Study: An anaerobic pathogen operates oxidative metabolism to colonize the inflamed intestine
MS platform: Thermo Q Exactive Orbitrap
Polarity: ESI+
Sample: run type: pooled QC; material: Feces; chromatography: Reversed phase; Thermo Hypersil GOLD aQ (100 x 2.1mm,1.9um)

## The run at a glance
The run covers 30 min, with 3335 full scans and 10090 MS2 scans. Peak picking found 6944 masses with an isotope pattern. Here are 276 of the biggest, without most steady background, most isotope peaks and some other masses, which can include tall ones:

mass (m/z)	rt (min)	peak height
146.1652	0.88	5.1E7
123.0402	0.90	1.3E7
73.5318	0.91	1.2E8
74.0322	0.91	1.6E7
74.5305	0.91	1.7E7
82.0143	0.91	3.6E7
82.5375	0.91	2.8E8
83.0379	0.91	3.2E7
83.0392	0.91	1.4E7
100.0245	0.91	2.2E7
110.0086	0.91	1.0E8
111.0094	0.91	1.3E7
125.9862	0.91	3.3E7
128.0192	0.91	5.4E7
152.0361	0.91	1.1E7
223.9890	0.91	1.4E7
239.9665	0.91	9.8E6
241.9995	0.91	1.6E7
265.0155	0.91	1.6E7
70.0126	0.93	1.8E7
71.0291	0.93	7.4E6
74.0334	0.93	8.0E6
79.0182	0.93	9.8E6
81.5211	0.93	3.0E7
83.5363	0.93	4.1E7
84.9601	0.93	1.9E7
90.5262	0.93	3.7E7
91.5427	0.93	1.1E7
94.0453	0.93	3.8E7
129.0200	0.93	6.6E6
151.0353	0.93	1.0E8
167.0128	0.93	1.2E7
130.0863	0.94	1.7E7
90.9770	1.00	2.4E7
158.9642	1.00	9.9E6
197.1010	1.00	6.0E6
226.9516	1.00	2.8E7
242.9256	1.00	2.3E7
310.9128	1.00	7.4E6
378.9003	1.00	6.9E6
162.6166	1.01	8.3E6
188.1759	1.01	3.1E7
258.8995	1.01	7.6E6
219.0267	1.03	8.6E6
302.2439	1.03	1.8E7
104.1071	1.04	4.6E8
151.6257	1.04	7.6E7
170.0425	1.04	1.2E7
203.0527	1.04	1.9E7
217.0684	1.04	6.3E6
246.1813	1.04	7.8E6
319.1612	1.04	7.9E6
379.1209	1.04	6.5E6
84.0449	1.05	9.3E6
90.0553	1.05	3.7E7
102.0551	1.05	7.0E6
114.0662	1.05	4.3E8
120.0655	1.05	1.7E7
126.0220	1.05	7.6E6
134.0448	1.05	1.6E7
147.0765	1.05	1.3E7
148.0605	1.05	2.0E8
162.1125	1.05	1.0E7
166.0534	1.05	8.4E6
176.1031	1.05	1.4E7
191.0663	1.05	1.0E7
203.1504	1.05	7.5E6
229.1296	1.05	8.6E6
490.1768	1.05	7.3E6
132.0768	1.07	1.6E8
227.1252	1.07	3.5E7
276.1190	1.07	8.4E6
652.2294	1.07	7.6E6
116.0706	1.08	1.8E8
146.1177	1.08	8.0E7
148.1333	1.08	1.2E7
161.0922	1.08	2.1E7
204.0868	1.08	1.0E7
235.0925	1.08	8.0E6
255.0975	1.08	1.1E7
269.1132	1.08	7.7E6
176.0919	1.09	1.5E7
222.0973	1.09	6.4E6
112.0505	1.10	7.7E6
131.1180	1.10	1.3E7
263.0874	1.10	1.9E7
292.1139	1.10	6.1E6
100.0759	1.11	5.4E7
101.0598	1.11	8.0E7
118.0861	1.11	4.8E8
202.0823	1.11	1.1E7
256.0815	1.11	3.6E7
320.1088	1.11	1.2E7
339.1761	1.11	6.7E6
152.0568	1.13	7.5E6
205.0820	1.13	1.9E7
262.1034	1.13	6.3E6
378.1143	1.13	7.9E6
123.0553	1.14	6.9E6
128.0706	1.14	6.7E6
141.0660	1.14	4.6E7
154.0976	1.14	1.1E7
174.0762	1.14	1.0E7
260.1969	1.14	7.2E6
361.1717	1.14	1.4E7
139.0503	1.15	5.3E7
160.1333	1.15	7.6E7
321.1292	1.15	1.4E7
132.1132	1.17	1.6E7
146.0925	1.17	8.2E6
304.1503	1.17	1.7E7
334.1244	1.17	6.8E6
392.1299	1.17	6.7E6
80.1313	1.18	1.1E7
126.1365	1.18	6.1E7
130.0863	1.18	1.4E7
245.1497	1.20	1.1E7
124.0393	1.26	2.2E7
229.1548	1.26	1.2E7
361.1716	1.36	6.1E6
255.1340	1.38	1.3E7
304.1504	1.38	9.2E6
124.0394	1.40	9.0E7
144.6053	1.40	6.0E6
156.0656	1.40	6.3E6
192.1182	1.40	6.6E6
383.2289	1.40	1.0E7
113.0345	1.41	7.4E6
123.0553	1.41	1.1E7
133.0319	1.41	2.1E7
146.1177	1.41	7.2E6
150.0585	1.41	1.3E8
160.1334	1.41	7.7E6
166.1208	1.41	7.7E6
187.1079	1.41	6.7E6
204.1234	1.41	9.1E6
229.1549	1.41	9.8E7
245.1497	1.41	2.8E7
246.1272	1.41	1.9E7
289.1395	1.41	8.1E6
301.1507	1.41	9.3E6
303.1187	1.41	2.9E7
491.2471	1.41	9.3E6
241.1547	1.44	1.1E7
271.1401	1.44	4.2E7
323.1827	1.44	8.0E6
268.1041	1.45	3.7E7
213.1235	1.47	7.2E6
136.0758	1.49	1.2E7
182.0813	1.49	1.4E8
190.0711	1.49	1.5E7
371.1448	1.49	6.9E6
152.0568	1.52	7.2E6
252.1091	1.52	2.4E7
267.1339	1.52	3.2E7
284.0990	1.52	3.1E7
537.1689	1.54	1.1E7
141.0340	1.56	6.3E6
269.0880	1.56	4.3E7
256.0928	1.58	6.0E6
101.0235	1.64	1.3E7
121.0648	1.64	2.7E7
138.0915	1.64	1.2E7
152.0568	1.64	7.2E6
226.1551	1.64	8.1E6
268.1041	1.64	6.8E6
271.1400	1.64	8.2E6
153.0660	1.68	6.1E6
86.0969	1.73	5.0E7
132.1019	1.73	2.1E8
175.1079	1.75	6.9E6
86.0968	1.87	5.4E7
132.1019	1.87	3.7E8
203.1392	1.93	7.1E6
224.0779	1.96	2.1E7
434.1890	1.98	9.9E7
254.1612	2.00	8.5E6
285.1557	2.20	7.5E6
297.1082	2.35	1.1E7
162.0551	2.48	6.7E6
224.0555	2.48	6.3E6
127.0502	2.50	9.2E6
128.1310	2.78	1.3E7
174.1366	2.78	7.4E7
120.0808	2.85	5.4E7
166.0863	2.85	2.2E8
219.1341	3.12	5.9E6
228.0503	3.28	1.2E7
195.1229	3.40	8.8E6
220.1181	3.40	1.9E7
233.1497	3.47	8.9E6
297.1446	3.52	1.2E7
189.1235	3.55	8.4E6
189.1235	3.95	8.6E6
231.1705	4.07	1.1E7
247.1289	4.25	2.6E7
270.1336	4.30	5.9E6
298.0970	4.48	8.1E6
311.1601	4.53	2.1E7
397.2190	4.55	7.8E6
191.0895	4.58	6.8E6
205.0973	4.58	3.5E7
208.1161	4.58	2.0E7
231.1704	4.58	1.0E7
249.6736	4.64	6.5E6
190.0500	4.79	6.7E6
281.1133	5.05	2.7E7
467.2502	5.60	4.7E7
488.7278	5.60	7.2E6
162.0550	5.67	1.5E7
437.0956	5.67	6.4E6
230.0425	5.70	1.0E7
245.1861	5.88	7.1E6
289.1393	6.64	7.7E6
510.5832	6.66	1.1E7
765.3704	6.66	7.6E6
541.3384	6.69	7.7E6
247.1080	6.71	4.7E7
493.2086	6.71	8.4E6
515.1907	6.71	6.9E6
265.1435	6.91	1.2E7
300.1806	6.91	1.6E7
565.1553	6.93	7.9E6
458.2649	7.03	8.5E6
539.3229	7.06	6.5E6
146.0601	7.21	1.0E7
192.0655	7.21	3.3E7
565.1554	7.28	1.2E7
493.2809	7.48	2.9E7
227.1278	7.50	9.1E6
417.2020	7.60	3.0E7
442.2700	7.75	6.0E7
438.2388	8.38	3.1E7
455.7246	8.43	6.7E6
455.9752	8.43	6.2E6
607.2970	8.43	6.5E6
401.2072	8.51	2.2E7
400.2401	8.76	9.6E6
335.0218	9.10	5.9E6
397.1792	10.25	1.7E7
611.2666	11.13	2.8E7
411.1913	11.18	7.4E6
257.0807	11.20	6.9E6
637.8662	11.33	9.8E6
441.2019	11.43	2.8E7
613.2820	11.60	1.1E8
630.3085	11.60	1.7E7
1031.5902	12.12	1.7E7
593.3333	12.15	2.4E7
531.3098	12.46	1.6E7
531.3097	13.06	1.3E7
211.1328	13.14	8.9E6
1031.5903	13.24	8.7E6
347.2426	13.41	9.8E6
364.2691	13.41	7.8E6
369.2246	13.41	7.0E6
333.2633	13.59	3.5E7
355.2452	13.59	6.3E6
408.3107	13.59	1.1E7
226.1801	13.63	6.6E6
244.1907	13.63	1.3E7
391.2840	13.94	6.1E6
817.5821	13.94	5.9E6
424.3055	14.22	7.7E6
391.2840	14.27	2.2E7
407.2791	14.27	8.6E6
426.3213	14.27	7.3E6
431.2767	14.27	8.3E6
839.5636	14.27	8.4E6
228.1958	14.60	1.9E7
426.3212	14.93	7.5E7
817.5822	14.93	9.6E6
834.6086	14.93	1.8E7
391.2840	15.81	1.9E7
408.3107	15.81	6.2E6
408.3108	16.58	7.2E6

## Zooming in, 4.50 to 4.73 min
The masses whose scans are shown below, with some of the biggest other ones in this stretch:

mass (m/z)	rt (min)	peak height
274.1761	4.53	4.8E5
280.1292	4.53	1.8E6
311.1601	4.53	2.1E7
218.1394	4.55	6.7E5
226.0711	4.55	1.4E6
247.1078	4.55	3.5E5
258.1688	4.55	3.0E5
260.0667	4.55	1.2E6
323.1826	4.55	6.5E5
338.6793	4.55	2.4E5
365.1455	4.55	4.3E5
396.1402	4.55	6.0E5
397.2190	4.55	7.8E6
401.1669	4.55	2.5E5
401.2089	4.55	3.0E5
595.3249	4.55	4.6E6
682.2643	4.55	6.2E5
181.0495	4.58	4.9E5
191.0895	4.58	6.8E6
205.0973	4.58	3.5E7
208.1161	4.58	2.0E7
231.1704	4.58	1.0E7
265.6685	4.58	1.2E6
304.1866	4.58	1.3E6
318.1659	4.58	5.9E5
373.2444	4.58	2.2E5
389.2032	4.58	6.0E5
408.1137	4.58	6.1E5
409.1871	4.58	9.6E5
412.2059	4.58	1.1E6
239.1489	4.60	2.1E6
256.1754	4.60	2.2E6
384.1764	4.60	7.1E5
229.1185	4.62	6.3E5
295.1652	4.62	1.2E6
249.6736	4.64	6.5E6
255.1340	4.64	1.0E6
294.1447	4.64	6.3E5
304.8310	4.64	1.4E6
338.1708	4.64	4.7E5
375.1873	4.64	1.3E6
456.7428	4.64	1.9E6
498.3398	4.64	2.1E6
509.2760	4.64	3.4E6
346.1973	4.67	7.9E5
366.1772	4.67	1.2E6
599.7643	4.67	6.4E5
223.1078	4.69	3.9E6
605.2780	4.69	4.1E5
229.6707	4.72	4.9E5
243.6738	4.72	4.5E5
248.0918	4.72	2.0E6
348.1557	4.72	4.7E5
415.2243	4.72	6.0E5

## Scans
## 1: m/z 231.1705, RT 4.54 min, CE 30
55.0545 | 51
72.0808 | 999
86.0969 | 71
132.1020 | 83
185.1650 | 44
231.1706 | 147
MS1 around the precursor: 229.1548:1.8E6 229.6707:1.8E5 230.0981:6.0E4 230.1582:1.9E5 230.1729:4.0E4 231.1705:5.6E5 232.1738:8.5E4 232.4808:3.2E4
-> C11H23N2O3+; most likely C11H22N2O3 as [M+H]+. No structure assigned. (p = 1.00).
Peak assignments:
  m/z 55.0545 C4H7+
  m/z 72.0808 C4H10N+
  m/z 86.0969 C5H12N+
  m/z 132.1020 C6H14NO2+ (loss of C5H9NO)
  m/z 185.1650 C10H21N2O+ (loss of CH2O2)
  m/z 231.1706 C11H23N2O3+ precursor
Chance of each structure for C11H22N2O3 [M+H]+:
  Valylleucine, CC(C)CC(NC(=O)C(N)C(C)C)C(=O)O (0.08)
  ValylIsoleucine, CCC(C)C(NC(=O)C(N)C(C)C)C(=O)O (0.05)
  not listed (0.87)

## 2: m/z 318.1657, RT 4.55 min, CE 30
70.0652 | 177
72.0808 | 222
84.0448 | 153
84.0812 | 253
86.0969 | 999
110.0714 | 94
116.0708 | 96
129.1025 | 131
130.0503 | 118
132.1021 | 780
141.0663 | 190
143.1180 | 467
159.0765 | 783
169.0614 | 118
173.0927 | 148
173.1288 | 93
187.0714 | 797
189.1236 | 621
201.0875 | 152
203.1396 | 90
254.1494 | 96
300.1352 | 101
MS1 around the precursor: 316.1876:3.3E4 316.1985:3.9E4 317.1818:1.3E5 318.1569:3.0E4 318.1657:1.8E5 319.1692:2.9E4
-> C13H24N3O6+; most likely C13H23N3O6 as [M+H]+. No structure assigned. (p = 0.94).
Peak assignments:
  m/z 70.0652 C4H8N+
  m/z 72.0808 C4H10N+
  m/z 84.0448 C4H6NO+
  m/z 84.0812 C5H10N+
  m/z 86.0969 C5H12N+
  m/z 110.0714 C5H8N3+
  m/z 116.0708 C5H10NO2+
  m/z 129.1025 C6H13N2O+
  m/z 130.0503 C5H8NO3+
  m/z 132.1021 C6H14NO2+
  m/z 141.0663 C6H9N2O2+
  m/z 143.1180 C7H15N2O+
  m/z 159.0765 C6H11N2O3+
  m/z 169.0614 C7H9N2O3+
  m/z 173.0927 C7H13N2O3+
  m/z 173.1288 C8H17N2O2+
  m/z 187.0714 C7H11N2O4+
  m/z 189.1236 C8H17N2O3+
  m/z 201.0875 C8H13N2O4+
  m/z 203.1396 C9H19N2O3+
  m/z 254.1494 C12H20N3O3+ (loss of CH2O2 + H2O)
Chance of each structure for C13H23N3O6 [M+H]+:
  Glu-Gly-Leu, CC(C)CC(NC(=O)CNC(=O)C(N)CCC(=O)O)C(=O)O (0.16)
  Glu-Gly-Ile, CCC(C)C(NC(=O)CNC(=O)C(N)CCC(=O)O)C(=O)O (0.08)
  not listed (0.76)

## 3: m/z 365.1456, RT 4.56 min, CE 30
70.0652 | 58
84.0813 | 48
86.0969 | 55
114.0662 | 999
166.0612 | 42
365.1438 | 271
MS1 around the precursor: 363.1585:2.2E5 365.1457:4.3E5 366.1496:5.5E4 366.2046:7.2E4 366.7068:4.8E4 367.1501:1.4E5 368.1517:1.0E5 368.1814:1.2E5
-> Ion formula probably C16H21N4O6+. (p = 0.77).
Peak assignments:
  m/z 70.0652 C4H8N+
  m/z 84.0813 C5H10N+
  m/z 86.0969 C5H12N+
  m/z 114.0662 C4H8N3O+
  m/z 166.0612 C7H8N3O2+
  m/z 365.1438 C16H21N4O6+ precursor

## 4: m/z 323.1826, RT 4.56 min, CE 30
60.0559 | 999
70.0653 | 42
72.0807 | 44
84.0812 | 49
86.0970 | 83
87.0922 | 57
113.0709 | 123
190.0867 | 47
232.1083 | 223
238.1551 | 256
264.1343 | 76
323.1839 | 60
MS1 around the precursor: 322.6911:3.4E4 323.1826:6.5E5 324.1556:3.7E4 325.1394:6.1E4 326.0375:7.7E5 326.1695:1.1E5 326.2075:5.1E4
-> Small ions: 113.0709 C5H9N2O+, 87.0922 C4H11N2+, 86.0970 C5H12N+. Formula candidates: C14H23N6O3+ 0.40.

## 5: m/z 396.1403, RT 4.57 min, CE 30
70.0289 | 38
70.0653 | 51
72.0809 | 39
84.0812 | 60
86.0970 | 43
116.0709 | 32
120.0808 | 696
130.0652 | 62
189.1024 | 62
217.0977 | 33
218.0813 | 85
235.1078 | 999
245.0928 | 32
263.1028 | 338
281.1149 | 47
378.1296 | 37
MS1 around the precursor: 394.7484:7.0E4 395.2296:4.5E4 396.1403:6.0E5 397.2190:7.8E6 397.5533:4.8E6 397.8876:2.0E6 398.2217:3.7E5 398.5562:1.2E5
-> Likely Asp-Phe-Asp, NC(CC(=O)O)C(=O)NC(Cc1ccccc1)C(=O)NC(CC(=O)O)C(=O)O or a close isomer (C17H21N3O8, [M+H]+). (p = 0.71).
Peak assignments:
  m/z 70.0653 C4H8N+
  m/z 84.0812 C5H10N+
  m/z 86.0970 C5H12N+
  m/z 120.0808 C8H10N+
  m/z 130.0652 C9H8N+
  m/z 189.1024 C11H13N2O+
  m/z 218.0813 C12H12NO3+
  m/z 235.1078 C12H15N2O3+
  m/z 263.1028 C13H15N2O4+

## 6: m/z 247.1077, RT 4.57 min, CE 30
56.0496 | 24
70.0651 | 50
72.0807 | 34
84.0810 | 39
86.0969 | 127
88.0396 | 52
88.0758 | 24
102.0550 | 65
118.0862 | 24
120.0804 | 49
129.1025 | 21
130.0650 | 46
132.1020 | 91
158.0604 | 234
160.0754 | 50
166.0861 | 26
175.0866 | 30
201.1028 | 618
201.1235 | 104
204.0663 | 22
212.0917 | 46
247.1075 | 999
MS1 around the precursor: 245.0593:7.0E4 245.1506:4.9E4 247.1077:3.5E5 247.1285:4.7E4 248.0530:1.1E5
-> C13H15N2O3+; most likely C13H14N2O3 as [M+H]+. No structure assigned. (p = 0.91).
Peak assignments:
  m/z 70.0651 C4H8N+
  m/z 72.0807 C4H10N+
  m/z 84.0810 C5H10N+
  m/z 88.0396 C3H6NO2+
  m/z 102.0550 C4H8NO2+
  m/z 120.0804 C8H10N+
  m/z 130.0650 C9H8N+
  m/z 158.0604 C10H8NO+ (loss of C3H7NO2)
  m/z 160.0754 C10H10NO+ (loss of C3H5NO2)
  m/z 166.0861 C9H12NO2+ (loss of C4H3NO)
  m/z 175.0866 C10H11N2O+ (loss of C3H4O2)
  m/z 201.1028 C12H13N2O+ (loss of CH2O2)
  m/z 247.1075 C13H15N2O3+ precursor
Chance of each structure for C13H14N2O3 [M+H]+:
  CC1NC(C(=O)O)CC12C(=O)Nc1ccccc12 (in silico) (0.13)
  not listed (0.87)

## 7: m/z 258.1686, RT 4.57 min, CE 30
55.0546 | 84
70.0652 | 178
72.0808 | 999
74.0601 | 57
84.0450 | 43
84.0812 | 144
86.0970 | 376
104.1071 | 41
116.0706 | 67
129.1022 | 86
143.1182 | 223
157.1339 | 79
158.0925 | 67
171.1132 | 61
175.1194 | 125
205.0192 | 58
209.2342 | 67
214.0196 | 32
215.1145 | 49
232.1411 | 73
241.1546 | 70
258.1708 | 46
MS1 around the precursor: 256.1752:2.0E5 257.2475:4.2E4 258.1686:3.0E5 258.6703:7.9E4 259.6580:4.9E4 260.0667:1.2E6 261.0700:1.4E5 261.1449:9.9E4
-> Small ions: 116.0706 C5H10NO2+, 86.0970 C5H12N+, 84.0812 C5H10N+, 74.0601 C3H8NO+, 72.0808 C4H10N+, 70.0652 C4H8N+, 55.0546 C4H7+.

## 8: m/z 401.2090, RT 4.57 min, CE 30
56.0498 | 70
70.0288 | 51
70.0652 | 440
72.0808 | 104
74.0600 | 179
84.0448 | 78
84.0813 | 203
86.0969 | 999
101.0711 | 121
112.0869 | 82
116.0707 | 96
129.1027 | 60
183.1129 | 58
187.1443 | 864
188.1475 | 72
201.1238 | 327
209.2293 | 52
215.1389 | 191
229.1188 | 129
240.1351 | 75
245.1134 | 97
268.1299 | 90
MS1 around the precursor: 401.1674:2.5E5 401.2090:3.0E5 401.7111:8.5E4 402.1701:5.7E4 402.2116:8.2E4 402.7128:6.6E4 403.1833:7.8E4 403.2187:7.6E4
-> Small ions: 129.1027 C6H13N2O+, 116.0707 C5H10NO2+, 112.0869 C5H10N3+, 101.0711 C4H9N2O+, 86.0969 C5H12N+, 84.0813 C5H10N+, 84.0448 C4H6NO+, 74.0600 C3H8NO+, 72.0808 C4H10N+, 70.0652 C4H8N+, 70.0288 C3H4NO+, 56.0498 C3H6N+. The spectrum may be mixed.

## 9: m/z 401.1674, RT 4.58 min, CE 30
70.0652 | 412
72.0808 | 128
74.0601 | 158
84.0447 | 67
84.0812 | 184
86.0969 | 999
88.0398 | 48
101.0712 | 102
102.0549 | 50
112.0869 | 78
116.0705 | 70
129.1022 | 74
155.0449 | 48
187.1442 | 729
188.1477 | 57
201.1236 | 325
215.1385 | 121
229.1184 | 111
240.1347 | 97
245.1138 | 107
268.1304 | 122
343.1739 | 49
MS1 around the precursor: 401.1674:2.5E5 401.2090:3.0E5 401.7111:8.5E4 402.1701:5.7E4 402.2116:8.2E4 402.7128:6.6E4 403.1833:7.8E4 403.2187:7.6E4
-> Ion formula probably C16H25N4O8+. This ion alone may not settle the call. (p = 0.85) The spectrum may be mixed.
Peak assignments:
  m/z 70.0652 C4H8N+
  m/z 72.0808 C4H10N+
  m/z 74.0601 C3H8NO+
  m/z 84.0447 C4H6NO+
  m/z 84.0812 C5H10N+
  m/z 86.0969 C5H12N+
  m/z 88.0398 C3H6NO2+
  m/z 101.0712 C4H9N2O+
  m/z 102.0549 C4H8NO2+
  m/z 112.0869 C5H10N3+
  m/z 116.0705 C5H10NO2+
  m/z 129.1022 C6H13N2O+
  m/z 155.0449 C6H7N2O3+
  m/z 187.1442 C9H19N2O2+
  m/z 201.1236 C9H17N2O3+
  m/z 215.1385 C10H19N2O3+
  m/z 229.1184 C10H17N2O4+
  m/z 240.1347 C11H18N3O3+
  m/z 245.1138 C10H17N2O5+
  m/z 268.1304 C14H20O5+•

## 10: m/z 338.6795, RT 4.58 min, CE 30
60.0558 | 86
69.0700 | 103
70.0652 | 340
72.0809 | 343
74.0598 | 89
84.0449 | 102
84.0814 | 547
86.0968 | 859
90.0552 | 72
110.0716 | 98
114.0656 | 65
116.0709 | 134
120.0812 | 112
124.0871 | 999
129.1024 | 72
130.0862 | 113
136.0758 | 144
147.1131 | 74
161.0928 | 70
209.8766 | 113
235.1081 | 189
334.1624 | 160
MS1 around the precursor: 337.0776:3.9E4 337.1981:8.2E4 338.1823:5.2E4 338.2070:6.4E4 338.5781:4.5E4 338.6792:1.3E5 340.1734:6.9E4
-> Small ions: 136.0758 C8H10NO+, 130.0862 C6H12NO2+, 129.1024 C6H13N2O+, 124.0871 C6H10N3+, 120.0812 C8H10N+, 116.0709 C5H10NO2+, 110.0716 C5H8N3+, 90.0552 C3H8NO2+, 86.0968 C5H12N+, 84.0814 C5H10N+, 84.0449 C4H6NO+, 74.0598 C3H8NO+, 72.0809 C4H10N+, 70.0652 C4H8N+, 69.0700 C5H9+. The spectrum may be mixed.

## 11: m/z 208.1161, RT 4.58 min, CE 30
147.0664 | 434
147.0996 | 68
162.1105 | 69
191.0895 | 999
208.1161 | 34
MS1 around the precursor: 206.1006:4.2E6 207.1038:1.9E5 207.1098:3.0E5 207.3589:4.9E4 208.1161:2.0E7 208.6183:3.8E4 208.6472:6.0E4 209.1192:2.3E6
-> Precursor loses NH3 to 191.0895.

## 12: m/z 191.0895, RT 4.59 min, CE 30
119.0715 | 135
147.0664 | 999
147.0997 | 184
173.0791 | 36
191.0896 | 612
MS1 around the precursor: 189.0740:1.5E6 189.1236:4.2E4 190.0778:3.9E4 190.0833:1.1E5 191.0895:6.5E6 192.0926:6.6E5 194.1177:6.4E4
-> Reads as siloxane background ion. (p = 0.95)

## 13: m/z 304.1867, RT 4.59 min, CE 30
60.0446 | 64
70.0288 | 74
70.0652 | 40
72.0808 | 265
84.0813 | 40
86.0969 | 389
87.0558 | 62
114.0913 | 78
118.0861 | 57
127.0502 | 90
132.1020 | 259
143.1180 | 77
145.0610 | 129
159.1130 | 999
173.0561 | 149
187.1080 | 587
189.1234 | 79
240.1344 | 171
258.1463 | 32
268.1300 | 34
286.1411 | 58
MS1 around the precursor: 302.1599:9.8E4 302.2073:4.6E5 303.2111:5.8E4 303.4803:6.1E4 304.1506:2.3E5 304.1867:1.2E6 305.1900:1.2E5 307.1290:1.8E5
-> C13H26N3O5+; most likely C13H25N3O5 as [M+H]+. No structure assigned. (p = 0.98).
Peak assignments:
  m/z 60.0446 C2H6NO+
  m/z 70.0288 C3H4NO+
  m/z 70.0652 C4H8N+
  m/z 72.0808 C4H10N+
  m/z 84.0813 C5H10N+
  m/z 86.0969 C5H12N+
  m/z 87.0558 C3H7N2O+
  m/z 114.0913 C6H12NO+
  m/z 118.0861 C5H12NO2+
  m/z 127.0502 C5H7N2O2+
  m/z 132.1020 C6H14NO2+
  m/z 143.1180 C7H15N2O+
  m/z 145.0610 C5H9N2O3+
  m/z 159.1130 C7H15N2O2+
  m/z 173.0561 C6H9N2O4+
  m/z 187.1080 C8H15N2O3+
  m/z 189.1234 C8H17N2O3+
  m/z 240.1344 C11H18N3O3+
Chance of each structure for C13H25N3O5 [M+H]+:
  Ser-Val-Val, CC(C)C(NC(=O)C(NC(=O)C(N)CO)C(C)C)C(=O)O (0.32)
  not listed (0.68)

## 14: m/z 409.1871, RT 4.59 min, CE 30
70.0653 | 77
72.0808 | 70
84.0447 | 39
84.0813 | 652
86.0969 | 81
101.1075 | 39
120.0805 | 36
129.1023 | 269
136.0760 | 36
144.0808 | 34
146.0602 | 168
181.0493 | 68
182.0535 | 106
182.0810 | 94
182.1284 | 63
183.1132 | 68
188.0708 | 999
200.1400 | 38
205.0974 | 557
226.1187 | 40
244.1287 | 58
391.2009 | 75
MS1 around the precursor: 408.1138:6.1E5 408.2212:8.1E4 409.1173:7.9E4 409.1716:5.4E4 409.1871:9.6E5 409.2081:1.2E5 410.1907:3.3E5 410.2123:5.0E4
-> The ion is C22H25N4O4+. (p = 0.94).
Peak assignments:
  m/z 70.0653 C4H8N+
  m/z 72.0808 C4H10N+
  m/z 84.0813 C5H10N+
  m/z 86.0969 C5H12N+
  m/z 129.1023 C6H13N2O+
  m/z 146.0602 C9H8NO+
  m/z 181.0493 C9H9O4+
  m/z 182.0810 C9H12NO3+
  m/z 182.1284 C9H16N3O+
  m/z 183.1132 C9H15N2O2+
  m/z 188.0708 C11H10NO2+
  m/z 205.0974 C11H13N2O2+
  m/z 244.1287 C10H18N3O4+

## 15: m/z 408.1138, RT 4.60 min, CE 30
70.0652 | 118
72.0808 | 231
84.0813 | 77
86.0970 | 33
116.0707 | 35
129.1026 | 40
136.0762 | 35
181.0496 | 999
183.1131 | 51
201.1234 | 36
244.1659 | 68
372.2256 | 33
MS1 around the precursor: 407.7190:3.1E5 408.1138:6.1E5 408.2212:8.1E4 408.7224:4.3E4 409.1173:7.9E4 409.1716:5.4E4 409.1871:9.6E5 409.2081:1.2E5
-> The ion is C15H22NO12+. (p = 0.94).
Peak assignments:
  m/z 181.0496 C9H9O4+

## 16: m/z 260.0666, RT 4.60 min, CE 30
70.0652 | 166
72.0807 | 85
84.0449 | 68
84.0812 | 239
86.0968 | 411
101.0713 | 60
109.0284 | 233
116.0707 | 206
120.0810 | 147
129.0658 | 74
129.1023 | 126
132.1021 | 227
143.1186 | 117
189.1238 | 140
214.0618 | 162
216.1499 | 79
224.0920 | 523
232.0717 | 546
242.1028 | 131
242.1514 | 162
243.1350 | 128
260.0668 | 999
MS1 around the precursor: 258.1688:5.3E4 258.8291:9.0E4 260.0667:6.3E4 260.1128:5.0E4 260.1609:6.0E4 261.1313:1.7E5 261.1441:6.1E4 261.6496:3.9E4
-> The ion is C12H10N3O4+. This scan alone may not settle the call. The spectrum may be mixed.

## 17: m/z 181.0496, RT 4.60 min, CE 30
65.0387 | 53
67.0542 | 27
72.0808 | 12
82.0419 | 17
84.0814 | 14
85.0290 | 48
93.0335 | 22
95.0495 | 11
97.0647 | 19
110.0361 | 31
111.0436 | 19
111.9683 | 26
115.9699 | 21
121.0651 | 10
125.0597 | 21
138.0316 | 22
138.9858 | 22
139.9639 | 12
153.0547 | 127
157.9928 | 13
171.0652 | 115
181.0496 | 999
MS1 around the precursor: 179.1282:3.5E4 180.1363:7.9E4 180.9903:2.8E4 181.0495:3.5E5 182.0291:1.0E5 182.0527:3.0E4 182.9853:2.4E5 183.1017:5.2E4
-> Precursor loses CO to 153.0547. Small ions: 153.0547 C8H9O3+, 125.0597 C7H9O2+, 121.0651 C8H9O+, 95.0495 C6H7O+, 93.0335 C6H5O+, 85.0290 C4H5O2+, 67.0542 C5H7+, 65.0387 C5H5+.

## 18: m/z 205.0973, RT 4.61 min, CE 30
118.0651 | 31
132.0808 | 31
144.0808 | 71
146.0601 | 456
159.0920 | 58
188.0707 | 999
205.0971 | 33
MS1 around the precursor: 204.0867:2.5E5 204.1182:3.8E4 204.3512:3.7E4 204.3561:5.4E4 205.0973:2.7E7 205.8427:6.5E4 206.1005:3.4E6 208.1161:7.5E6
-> Level 2: Tryptophan | C11H12N2O2 | [M+H]+ | NC(Cc1c[nH]c2ccccc12)C(=O)O The isomer O=C(O)CNCc1c[nH]c2ccccc12 fits about as well.
Peak assignments:
  m/z 118.0651 C8H8N+ (loss of C3H5NO2)
  m/z 132.0808 C9H10N+ (loss of C2H3NO2)
  m/z 144.0808 C10H10N+ (loss of CH3NO2)
  m/z 146.0601 C9H8NO+ (loss of C2H5NO)
  m/z 159.0920 C10H11N2+ (loss of CH2O2)
  m/z 188.0707 C11H10NO2+ (loss of NH3)
  m/z 205.0971 C11H13N2O2+ precursor

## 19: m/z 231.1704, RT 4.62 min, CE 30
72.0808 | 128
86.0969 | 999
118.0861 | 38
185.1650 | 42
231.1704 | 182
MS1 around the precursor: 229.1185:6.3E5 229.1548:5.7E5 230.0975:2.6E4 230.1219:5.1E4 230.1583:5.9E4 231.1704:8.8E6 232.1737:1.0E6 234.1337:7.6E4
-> Tentatively H-Ile-Val-OH, CCC(C)C(N)C(=O)NC(C(=O)O)C(C)C or a related isomer (C11H22N2O3, [M+H]+). (p = 0.58).
Peak assignments:
  m/z 72.0808 C4H10N+
  m/z 86.0969 C5H12N+
  m/z 185.1650 C10H21N2O+ (loss of CH2O2)
  m/z 231.1704 C11H23N2O3+ precursor
Chance of each structure for C11H22N2O3 [M+H]+:
  H-Ile-Val-OH, CCC(C)C(N)C(=O)NC(C(=O)O)C(C)C (0.26)
  Leucylvaline, CC(C)CC(N)C(=O)NC(C(=O)O)C(C)C (0.06)
  not listed (0.68)

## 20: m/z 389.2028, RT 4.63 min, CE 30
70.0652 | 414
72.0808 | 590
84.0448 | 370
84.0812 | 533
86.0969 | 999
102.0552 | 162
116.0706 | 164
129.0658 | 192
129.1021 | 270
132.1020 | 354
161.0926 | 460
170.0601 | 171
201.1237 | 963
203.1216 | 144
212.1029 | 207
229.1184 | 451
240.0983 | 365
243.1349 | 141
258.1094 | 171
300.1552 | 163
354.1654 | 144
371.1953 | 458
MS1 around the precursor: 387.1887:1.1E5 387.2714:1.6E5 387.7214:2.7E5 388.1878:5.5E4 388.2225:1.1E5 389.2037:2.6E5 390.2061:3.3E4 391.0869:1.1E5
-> C16H29N4O7+; most likely C16H28N4O7 as [M+H]+. No structure assigned. (p = 0.93).
Peak assignments:
  m/z 70.0652 C4H8N+
  m/z 72.0808 C4H10N+
  m/z 84.0448 C4H6NO+
  m/z 84.0812 C5H10N+
  m/z 86.0969 C5H12N+
  m/z 102.0552 C4H8NO2+
  m/z 116.0706 C5H10NO2+
  m/z 129.0658 C5H9N2O2+
  m/z 129.1021 C6H13N2O+
  m/z 132.1020 C6H14NO2+
  m/z 161.0926 C6H13N2O3+
  m/z 170.0601 C11H8NO+
  m/z 201.1237 C9H17N2O3+
  m/z 212.1029 C9H14N3O3+
  m/z 229.1184 C10H17N2O4+
  m/z 240.0983 C10H14N3O4+
  m/z 243.1349 C11H19N2O4+
  m/z 258.1094 C10H16N3O5+
  m/z 300.1552 C13H22N3O5+ (loss of C3H7NO2)
  m/z 354.1654 C16H24N3O6+ (loss of H2O + NH3)

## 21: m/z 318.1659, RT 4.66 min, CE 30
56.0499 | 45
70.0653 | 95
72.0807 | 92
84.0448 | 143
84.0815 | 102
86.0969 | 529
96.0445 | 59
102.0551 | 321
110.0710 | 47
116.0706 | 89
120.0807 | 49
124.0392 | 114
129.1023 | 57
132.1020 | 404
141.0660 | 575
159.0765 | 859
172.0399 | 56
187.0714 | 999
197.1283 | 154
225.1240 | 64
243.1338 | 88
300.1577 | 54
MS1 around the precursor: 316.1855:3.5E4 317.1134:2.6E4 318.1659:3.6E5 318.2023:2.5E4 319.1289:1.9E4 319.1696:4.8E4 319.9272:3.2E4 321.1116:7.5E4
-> C13H24N3O6+; most likely C13H23N3O6 as [M+H]+. No structure assigned. (p = 0.96).
Peak assignments:
  m/z 56.0499 C3H6N+
  m/z 70.0653 C4H8N+
  m/z 72.0807 C4H10N+
  m/z 84.0448 C4H6NO+
  m/z 84.0815 C5H10N+
  m/z 86.0969 C5H12N+
  m/z 96.0445 C5H6NO+
  m/z 102.0551 C4H8NO2+
  m/z 110.0710 C5H8N3+
  m/z 116.0706 C5H10NO2+
  m/z 120.0807 C8H10N+
  m/z 124.0392 C6H6NO2+
  m/z 129.1023 C6H13N2O+
  m/z 132.1020 C6H14NO2+
  m/z 141.0660 C6H9N2O2+
  m/z 159.0765 C6H11N2O3+
  m/z 172.0399 C10H6NO2+
  m/z 187.0714 C7H11N2O4+
  m/z 197.1283 C10H17N2O2+
  m/z 225.1240 C11H17N2O3+ (loss of C2H7NO3)
  m/z 243.1338 C11H19N2O4+ (loss of C2H5NO2)
Chance of each structure for C13H23N3O6 [M+H]+:
  Glu-Gly-Ile, CCC(C)C(NC(=O)CNC(=O)C(N)CCC(=O)O)C(=O)O (0.09)
  Glu-Gly-Leu, CC(C)CC(NC(=O)CNC(=O)C(N)CCC(=O)O)C(=O)O (0.04)
  Gly-Glu-Ile, CCC(C)C(NC(=O)C(CCC(=O)O)NC(=O)CN)C(=O)O (0.04)
  Gly-Glu-Leu, CC(C)CC(NC(=O)C(CCC(=O)O)NC(=O)CN)C(=O)O (0.03)
  not listed (0.80)

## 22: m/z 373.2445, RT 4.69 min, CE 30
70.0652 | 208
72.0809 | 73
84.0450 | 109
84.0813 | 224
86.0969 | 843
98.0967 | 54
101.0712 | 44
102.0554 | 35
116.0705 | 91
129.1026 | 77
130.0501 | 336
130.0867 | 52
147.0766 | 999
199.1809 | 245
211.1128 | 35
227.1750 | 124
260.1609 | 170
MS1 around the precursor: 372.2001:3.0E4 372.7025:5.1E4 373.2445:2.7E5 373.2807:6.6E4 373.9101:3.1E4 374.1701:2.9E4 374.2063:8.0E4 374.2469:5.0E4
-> Tentatively Ile-Ile-Gln, CCC(C)C(N)C(=O)NC(C(=O)NC(CCC(N)=O)C(=O)O)C(C)CC or a related isomer (C17H32N4O5, [M+H]+). (p = 0.52).
Peak assignments:
  m/z 70.0652 C4H8N+
  m/z 72.0809 C4H10N+
  m/z 84.0450 C4H6NO+
  m/z 84.0813 C5H10N+
  m/z 86.0969 C5H12N+
  m/z 98.0967 C6H12N+
  m/z 101.0712 C4H9N2O+
  m/z 116.0705 C5H10NO2+
  m/z 129.1026 C6H13N2O+
  m/z 130.0501 C5H8NO3+
  m/z 130.0867 C6H12NO2+
  m/z 147.0766 C5H11N2O3+
  m/z 199.1809 C11H23N2O+
  m/z 227.1750 C12H23N2O2+
  m/z 260.1609 C11H22N3O4+
Chance of each structure for C17H32N4O5 [M+H]+:
  Ile-Ile-Gln, CCC(C)C(N)C(=O)NC(C(=O)NC(CCC(N)=O)C(=O)O)C(C)CC (0.12)
  Ile-Leu-Gln, CCC(C)C(N)C(=O)NC(CC(C)C)C(=O)NC(CCC(N)=O)C(=O)O (0.04)
  Leu-Leu-Gln, CC(C)CC(N)C(=O)NC(CC(C)C)C(=O)NC(CCC(N)=O)C(=O)O (0.03)
  not listed (0.81)

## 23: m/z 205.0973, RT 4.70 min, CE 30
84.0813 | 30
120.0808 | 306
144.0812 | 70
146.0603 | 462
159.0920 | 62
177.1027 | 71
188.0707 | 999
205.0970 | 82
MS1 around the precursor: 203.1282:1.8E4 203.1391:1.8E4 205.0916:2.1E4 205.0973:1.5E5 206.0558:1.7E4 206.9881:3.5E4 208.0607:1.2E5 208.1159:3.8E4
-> The ion is C11H13N2O2+. (p = 1.00).
Peak assignments:
  m/z 120.0808 C8H10N+ (loss of C3H3NO2)
  m/z 144.0812 C10H10N+ (loss of CH3NO2)
  m/z 146.0603 C9H8NO+ (loss of C2H5NO)
  m/z 159.0920 C10H11N2+ (loss of CH2O2)
  m/z 177.1027 C10H13N2O+ (loss of CO)
  m/z 188.0707 C11H10NO2+ (loss of NH3)
  m/z 205.0970 C11H13N2O2+ precursor

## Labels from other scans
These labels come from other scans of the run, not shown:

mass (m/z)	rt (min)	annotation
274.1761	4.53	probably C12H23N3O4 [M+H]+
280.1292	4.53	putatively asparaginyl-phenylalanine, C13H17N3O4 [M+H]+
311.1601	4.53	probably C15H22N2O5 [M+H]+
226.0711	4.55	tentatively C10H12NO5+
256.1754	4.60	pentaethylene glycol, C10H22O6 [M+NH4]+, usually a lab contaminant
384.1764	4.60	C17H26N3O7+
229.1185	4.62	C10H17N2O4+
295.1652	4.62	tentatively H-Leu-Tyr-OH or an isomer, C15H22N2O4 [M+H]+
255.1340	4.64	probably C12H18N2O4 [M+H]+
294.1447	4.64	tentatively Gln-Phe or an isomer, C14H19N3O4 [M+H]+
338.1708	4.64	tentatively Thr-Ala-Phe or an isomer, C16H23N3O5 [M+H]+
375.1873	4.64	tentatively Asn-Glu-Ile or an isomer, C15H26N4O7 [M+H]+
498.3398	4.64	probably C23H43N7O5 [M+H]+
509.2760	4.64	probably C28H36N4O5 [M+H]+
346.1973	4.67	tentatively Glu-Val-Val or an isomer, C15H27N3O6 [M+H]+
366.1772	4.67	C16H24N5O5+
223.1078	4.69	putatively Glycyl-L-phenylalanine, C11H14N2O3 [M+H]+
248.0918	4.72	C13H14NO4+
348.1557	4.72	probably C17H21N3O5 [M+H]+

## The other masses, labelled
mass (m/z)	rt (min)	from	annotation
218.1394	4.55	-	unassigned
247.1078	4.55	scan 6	probably C13H14N2O3 [M+H]+
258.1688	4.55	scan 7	unassigned
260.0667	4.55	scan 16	probably C12H10N3O4+ (the spectrum may be mixed)
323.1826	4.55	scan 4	unassigned
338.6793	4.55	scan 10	unassigned
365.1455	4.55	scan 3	tentatively C16H21N4O6+
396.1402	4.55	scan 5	likely Asp-Phe-Asp or an isomer, C17H21N3O8 [M+H]+
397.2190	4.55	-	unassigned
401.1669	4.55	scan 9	tentatively C16H25N4O8+ (the spectrum may be mixed)
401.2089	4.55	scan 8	unassigned
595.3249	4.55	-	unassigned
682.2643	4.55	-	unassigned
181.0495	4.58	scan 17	unassigned
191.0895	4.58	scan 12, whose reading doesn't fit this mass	unassigned
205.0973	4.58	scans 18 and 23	putatively Tryptophan or an isomer, C11H12N2O2 [M+H]+
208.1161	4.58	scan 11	unassigned
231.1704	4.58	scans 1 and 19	tentatively H-Ile-Val-OH or an isomer, C11H22N2O3 [M+H]+
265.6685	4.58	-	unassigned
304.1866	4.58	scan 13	probably C13H25N3O5 [M+H]+
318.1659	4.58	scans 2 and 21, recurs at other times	probably C13H23N3O6 [M+H]+ (perhaps background, or a peak's tail)
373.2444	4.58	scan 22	tentatively Ile-Ile-Gln or an isomer, C17H32N4O5 [M+H]+
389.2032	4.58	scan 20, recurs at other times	probably C16H28N4O7 [M+H]+ (perhaps background, or a peak's tail)
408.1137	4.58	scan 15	C15H22NO12+
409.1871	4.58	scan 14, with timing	probably [2M+H]+ of the molecule that gives 205.0973 (putatively Tryptophan or an isomer)
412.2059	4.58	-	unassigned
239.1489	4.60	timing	probably [M+H]+ of the molecule that gives 256.1754 (pentaethylene glycol), usually a lab contaminant
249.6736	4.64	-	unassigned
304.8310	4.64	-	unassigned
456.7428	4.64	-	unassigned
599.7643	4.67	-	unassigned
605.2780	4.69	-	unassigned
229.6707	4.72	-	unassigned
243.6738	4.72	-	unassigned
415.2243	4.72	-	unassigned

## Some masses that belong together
- At 4.58 min, 2 masses probably come from one molecule, putatively Tryptophan or an isomer (C11H12N2O2): 205.0973 [M+H]+ and 409.1871 [2M+H]+.
- At 4.60 min, 2 masses probably come from one molecule, pentaethylene glycol (C10H22O6), usually a lab contaminant: 256.1754 [M+NH4]+ and 239.1489 [M+H]+.